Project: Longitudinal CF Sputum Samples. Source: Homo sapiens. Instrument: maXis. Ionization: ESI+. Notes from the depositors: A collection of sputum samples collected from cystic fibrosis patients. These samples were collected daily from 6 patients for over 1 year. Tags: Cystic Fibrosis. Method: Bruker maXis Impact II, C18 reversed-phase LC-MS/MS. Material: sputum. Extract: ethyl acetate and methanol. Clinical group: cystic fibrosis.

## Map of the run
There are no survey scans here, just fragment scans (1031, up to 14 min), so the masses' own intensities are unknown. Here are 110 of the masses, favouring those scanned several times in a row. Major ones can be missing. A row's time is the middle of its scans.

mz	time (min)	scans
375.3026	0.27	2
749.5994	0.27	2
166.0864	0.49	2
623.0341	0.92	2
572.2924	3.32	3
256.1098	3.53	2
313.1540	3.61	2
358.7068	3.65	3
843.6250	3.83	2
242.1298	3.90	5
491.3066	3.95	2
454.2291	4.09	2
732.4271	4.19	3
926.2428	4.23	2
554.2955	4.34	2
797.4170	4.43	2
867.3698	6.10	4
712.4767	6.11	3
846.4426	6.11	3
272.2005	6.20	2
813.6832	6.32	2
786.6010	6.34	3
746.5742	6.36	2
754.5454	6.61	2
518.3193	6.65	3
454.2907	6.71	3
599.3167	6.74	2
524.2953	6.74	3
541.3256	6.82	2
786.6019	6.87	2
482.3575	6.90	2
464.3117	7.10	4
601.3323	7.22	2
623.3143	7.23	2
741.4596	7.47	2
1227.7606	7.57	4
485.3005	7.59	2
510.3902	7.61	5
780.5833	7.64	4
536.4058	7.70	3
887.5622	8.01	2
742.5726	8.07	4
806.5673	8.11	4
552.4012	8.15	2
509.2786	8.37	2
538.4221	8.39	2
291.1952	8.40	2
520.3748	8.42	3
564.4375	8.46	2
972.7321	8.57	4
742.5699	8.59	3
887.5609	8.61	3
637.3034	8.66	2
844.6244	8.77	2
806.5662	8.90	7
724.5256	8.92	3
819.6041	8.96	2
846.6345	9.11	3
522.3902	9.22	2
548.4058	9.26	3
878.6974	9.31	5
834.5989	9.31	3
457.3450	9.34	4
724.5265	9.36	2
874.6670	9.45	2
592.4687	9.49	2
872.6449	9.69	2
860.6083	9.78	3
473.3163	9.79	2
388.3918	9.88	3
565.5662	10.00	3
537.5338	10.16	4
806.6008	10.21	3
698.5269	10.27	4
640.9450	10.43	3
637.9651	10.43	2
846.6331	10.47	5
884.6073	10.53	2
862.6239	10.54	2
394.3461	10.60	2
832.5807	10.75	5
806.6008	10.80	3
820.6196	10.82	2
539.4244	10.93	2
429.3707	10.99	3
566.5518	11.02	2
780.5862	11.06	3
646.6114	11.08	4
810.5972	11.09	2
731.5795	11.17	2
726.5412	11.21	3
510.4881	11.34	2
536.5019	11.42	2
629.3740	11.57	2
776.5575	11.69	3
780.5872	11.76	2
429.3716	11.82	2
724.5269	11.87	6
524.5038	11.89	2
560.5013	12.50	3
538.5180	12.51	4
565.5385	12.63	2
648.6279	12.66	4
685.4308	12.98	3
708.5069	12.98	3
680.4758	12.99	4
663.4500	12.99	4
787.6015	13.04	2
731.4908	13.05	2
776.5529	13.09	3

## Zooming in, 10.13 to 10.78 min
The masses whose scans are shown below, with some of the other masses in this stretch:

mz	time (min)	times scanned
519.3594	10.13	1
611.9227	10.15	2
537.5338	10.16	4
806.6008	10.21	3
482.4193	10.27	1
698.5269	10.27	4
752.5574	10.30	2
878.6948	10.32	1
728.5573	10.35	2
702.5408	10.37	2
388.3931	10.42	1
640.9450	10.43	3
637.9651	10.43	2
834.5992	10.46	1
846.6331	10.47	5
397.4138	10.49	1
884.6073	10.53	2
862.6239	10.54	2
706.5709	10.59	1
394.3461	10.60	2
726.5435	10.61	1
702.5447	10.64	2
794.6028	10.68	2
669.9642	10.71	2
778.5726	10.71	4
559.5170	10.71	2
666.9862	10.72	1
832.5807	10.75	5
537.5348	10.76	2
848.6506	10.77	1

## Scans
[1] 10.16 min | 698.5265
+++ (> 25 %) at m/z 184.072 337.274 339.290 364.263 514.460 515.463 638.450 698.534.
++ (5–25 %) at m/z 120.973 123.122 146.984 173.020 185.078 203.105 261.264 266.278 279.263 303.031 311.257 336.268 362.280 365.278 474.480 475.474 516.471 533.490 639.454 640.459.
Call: Tentatively the lipid SM 32:1;O2 (C37H75N2O6P, [M+Na]+). What was isolated is the M+1 isotope of that ion. Confidence 0.61.

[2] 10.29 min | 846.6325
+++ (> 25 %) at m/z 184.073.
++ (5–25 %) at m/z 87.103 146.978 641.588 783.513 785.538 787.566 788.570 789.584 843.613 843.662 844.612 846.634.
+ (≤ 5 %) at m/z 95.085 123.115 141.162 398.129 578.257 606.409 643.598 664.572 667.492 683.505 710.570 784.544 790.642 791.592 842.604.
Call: Tentatively the lipid PC O-42:7 (C50H88NO7P, [M+H]+). Confidence 0.58.
Fragment ions:
m/z 641.588 C43H77O3+
m/z 787.566 C47H80O7P+ loss of C3H9N
m/z 788.570 C47H81O7P+•
m/z 789.584 C47H82O7P+ loss of C3H7N
m/z 791.592 C47H84O7P+ loss of C3H5N
m/z 846.634 precursor

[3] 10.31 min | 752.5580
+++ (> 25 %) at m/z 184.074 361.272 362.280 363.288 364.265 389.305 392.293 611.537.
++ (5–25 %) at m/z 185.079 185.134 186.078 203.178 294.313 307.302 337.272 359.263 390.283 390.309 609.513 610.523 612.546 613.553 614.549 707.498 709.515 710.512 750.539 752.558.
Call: The ion is C43H79NO7P+. Confidence 0.99. Likely class: Glycerophospholipids.
Fragment ions:
m/z 185.134 C14H17+
m/z 203.178 C15H23+
m/z 307.302 C21H39O+
m/z 337.272 C21H37O3+
m/z 359.263 C26H33N+•
m/z 361.272 C23H37O3+
m/z 362.280 C19H41NO3P+
m/z 363.288 C23H39O3+
m/z 364.265 C25H34NO+
m/z 389.305 C25H41O3+
m/z 610.523 C40H68NO3+
m/z 611.537 C41H71O3+
m/z 612.546 C37H75NO3P+
m/z 613.553 C41H73O3+
m/z 707.498 C41H72O7P+ loss of C2H7N
m/z 709.515 C41H74O7P+ loss of C2H5N
m/z 710.512 C40H73NO7P+ loss of C3H6
m/z 752.558 precursor

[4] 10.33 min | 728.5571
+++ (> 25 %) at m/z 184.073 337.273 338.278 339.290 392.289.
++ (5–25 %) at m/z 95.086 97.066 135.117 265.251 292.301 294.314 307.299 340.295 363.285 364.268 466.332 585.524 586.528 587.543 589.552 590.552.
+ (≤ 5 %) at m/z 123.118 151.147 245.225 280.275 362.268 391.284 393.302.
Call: The ion is C41H79NO7P+. Confidence 1.00.
Fragment ions:
m/z 95.086 C7H11+
m/z 135.117 C10H15+
m/z 245.225 C18H29+
m/z 265.251 C18H33O+
m/z 292.301 C20H38N+
m/z 294.314 C20H40N+
m/z 307.299 C21H39O+
m/z 337.273 C21H37O3+
m/z 339.290 C21H39O3+
m/z 362.268 C22H36NO3+
m/z 391.284 C24H39O4+
m/z 393.302 C24H41O4+
m/z 466.332 C23H49NO6P+
m/z 585.524 C39H69O3+
m/z 587.543 C39H71O3+
m/z 590.552 C38H72NO3+

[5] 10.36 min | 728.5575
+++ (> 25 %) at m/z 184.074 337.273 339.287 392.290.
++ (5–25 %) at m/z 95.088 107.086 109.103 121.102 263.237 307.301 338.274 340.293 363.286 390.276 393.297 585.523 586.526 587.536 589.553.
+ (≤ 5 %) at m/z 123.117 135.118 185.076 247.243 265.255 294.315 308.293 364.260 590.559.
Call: The ion is C41H79NO7P+. Confidence 1.00.
Fragment ions:
m/z 107.086 C8H11+
m/z 121.102 C9H13+
m/z 135.118 C10H15+
m/z 247.243 C18H31+
m/z 263.237 C18H31O+
m/z 294.315 C20H40N+
m/z 307.301 C21H39O+
m/z 337.273 C21H37O3+
m/z 364.260 C18H39NO4P+
m/z 390.276 C20H41NO4P+
m/z 392.290 C20H43NO4P+
m/z 585.523 C39H69O3+
m/z 587.536 C39H71O3+
m/z 589.553 C39H73O3+

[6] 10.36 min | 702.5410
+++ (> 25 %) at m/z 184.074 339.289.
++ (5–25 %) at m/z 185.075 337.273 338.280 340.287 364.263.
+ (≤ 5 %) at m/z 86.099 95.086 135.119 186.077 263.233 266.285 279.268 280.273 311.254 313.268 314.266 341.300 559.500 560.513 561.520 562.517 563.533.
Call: The ion is C39H77NO7P+. Confidence 0.96.
Fragment ions:
m/z 337.273 C21H37O3+
m/z 339.289 C21H39O3+
m/z 340.287 C20H38NO3+

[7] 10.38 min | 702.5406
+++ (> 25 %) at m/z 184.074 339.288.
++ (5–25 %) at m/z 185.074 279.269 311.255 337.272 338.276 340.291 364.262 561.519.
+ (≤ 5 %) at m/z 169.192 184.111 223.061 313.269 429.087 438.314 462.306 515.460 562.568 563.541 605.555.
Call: The ion is C39H77NO7P+. Confidence 0.96. Likely class: Glycerophospholipids.
Fragment ions:
m/z 279.269 C19H35O+
m/z 337.272 C21H37O3+
m/z 339.288 C21H39O3+

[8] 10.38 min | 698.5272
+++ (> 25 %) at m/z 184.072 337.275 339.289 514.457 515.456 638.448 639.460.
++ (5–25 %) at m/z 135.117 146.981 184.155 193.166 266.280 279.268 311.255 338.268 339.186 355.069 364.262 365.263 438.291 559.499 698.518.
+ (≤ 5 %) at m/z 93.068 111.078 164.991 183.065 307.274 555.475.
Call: Neutral losses: C3H9N to 639.460. Fragments with one fitting formula: 135.117 C10H15+. No confident formula. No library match.

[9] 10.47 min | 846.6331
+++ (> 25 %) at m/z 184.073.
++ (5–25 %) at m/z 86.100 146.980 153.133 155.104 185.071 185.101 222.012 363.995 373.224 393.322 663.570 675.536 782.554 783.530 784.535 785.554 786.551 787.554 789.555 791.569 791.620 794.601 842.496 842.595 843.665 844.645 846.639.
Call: Likely formula C50H88NO7P ([M+H]+, ion C50H89NO7P+). Confidence 0.74.
Fragment ions:
m/z 794.601 C46H85NO7P+ loss of C4H4
m/z 846.639 precursor

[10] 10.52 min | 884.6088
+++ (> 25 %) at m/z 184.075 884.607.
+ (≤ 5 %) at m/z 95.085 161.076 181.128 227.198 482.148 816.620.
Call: phosphatidylcholine; PC 44:9; C52H86NO8P; [M+H]+.
Fragment ions:
m/z 95.085 C7H11+
m/z 884.607 precursor

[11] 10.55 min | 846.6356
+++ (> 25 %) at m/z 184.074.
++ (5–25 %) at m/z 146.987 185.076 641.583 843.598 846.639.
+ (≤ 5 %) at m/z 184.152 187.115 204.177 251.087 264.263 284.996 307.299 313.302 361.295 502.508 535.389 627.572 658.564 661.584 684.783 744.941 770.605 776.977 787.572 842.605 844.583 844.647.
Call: Tentatively the lipid PC O-42:7 (C50H88NO7P, [M+H]+). This scan alone may not settle the call. Confidence 0.69.

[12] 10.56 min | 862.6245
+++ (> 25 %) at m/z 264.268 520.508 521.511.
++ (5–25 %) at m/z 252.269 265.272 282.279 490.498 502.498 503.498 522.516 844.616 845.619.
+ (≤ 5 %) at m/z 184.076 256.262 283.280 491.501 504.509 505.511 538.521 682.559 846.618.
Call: Lipid Hex2Cer 18:1;O2/16:0 (C46H87NO13, [M+H]+), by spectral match.
Fragment ions:
m/z 252.269 C17H34N+
m/z 256.262 C16H34NO+
m/z 264.268 C18H34N+
m/z 282.279 C18H36NO+
m/z 490.498 C33H64NO+
m/z 502.498 C34H64NO+
m/z 520.508 C34H66NO2+
m/z 538.521 C34H68NO3+
m/z 682.559 C40H76NO7+
m/z 844.616 C46H86NO12+ loss of H2O

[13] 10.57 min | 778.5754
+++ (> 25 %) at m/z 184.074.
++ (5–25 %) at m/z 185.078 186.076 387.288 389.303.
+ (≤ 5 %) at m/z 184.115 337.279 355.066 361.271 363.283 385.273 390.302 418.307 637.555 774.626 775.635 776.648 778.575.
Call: The ion is C45H81NO7P+. Confidence 0.96. Likely class: Glycerophospholipids.
Fragment ions:
m/z 387.288 C25H39O3+
m/z 389.303 C25H41O3+
m/z 637.555 C43H73O3+
m/z 778.575 precursor

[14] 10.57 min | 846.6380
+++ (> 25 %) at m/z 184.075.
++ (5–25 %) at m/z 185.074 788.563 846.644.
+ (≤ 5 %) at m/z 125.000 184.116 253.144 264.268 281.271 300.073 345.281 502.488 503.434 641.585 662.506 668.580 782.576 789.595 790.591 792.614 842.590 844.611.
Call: ether phosphatidylcholine; PC O-42:7; C50H88NO7P; [M+H]+. Sum composition; the individual chains are not resolved.
Fragment ions:
m/z 788.563 C46H79NO7P+ loss of C4H10
m/z 846.644 precursor

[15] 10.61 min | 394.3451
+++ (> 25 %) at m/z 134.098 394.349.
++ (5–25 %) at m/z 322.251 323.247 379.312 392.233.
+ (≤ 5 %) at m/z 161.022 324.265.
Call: The ion is C28H44N+. This scan alone may not settle the call.

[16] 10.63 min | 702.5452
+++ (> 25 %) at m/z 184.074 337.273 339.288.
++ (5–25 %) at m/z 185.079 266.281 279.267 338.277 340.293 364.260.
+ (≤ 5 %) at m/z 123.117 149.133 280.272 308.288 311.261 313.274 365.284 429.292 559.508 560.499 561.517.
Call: The ion is C39H77NO7P+. Confidence 0.96.
Fragment ions:
m/z 149.133 C11H17+
m/z 279.267 C19H35O+
m/z 337.273 C21H37O3+
m/z 339.288 C21H39O3+
m/z 364.260 C18H39NO4P+

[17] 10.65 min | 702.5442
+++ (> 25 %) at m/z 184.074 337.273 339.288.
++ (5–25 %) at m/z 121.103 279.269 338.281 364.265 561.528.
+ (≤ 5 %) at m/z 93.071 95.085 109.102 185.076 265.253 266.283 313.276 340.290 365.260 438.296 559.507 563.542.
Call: The ion is C39H77NO7P+. Confidence 0.96. Likely class: Glycerophospholipids.
Fragment ions:
m/z 109.102 C8H13+
m/z 265.253 C18H33O+
m/z 266.283 C18H36N+
m/z 279.269 C19H35O+
m/z 337.273 C21H37O3+
m/z 338.281 C17H41NO3P+
m/z 339.288 C21H39O3+
m/z 364.265 C25H34NO+
m/z 559.507 C37H67O3+
m/z 561.528 C37H69O3+

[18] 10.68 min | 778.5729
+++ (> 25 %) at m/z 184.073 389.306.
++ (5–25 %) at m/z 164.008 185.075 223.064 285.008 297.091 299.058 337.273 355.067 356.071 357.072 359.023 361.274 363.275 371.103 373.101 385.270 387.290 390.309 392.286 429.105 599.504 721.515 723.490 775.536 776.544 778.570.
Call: Ion formula probably C45H81NO7P+. Confidence 0.74.
Fragment ions:
m/z 223.064 C14H9NO2+•
m/z 337.273 C21H37O3+
m/z 361.274 C23H37O3+
m/z 385.270 C18H42O6P+
m/z 387.290 C25H39O3+
m/z 389.306 C25H41O3+
m/z 599.504 C39H67O4+
m/z 721.515 C42H74O7P+ loss of C3H7N
m/z 778.570 precursor

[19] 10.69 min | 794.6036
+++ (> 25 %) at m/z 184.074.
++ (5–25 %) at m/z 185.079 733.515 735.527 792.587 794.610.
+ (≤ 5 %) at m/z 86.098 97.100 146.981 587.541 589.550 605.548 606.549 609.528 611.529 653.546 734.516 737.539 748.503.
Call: Ion formula probably C46H85NO7P+. Confidence 0.63.

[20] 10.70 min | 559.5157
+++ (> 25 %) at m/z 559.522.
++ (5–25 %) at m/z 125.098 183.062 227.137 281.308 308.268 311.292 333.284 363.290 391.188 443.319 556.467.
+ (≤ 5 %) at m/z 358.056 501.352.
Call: Ion formula probably C34H68N2NaO2+. This ion alone may not settle the call.

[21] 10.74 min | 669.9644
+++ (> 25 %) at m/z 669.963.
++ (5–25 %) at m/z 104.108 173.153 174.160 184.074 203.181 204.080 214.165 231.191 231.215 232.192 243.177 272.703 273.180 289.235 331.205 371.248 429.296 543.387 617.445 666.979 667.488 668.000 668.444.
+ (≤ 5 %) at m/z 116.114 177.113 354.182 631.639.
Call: Fragments with one fitting formula: 174.160 C8H20N3O+, 104.108 C5H14NO+. No confident formula. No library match.

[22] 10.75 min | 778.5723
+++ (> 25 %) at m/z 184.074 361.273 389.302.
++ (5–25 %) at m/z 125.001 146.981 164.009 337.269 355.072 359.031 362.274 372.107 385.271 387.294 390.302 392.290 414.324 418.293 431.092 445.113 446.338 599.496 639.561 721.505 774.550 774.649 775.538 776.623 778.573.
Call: Ion formula probably C45H81NO7P+.
Fragment ions:
m/z 125.001 C2H6O4P+
m/z 361.273 C23H37O3+
m/z 385.271 C18H42O6P+
m/z 387.294 C28H37N+•
m/z 390.302 C24H40NO3+
m/z 392.290 C20H43NO4P+
m/z 446.338 C24H49NO4P+
m/z 778.573 precursor

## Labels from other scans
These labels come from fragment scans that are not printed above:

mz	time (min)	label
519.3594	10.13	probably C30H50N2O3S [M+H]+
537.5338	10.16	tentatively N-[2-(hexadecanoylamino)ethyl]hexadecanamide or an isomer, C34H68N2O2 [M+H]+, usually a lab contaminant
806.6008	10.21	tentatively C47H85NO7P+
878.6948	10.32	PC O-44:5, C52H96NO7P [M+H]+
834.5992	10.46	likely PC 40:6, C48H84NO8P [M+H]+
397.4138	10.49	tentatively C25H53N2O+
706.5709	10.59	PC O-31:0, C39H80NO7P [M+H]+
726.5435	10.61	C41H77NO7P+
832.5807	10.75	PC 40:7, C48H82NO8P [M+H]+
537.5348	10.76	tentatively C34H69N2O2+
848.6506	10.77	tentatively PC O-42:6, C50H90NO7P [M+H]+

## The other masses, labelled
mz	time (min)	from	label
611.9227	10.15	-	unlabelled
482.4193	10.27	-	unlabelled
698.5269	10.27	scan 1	perhaps an isotope peak of C37H75N2NaO6P+
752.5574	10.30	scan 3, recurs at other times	C43H79NO7P+ (perhaps background, or a peak's tail)
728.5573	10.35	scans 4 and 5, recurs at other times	C41H79NO7P+ (perhaps background, or a peak's tail)
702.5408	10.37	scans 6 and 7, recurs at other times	C39H77NO7P+ (perhaps background, or a peak's tail)
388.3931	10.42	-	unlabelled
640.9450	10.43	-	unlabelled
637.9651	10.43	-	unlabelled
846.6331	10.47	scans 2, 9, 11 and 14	PC O-42:7, C50H88NO7P [M+H]+
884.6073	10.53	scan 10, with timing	PC 44:9, C52H86NO8P [M+H]+, though it may just be [M+Na]+ of the molecule that gives 862.6239 (putatively Hex2Cer 18:1;O2/16:0)
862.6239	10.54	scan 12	putatively Hex2Cer 18:1;O2/16:0, C46H87NO13 [M+H]+
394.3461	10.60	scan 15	probably C28H44N+
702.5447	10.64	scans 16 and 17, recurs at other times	C39H77NO7P+ (perhaps background, or a peak's tail)
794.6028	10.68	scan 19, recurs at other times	tentatively C46H85NO7P+ (perhaps background, or a peak's tail)
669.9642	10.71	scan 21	unlabelled
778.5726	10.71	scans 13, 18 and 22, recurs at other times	C45H81NO7P+ (perhaps background, or a peak's tail)
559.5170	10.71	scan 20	tentatively C34H68N2NaO2+
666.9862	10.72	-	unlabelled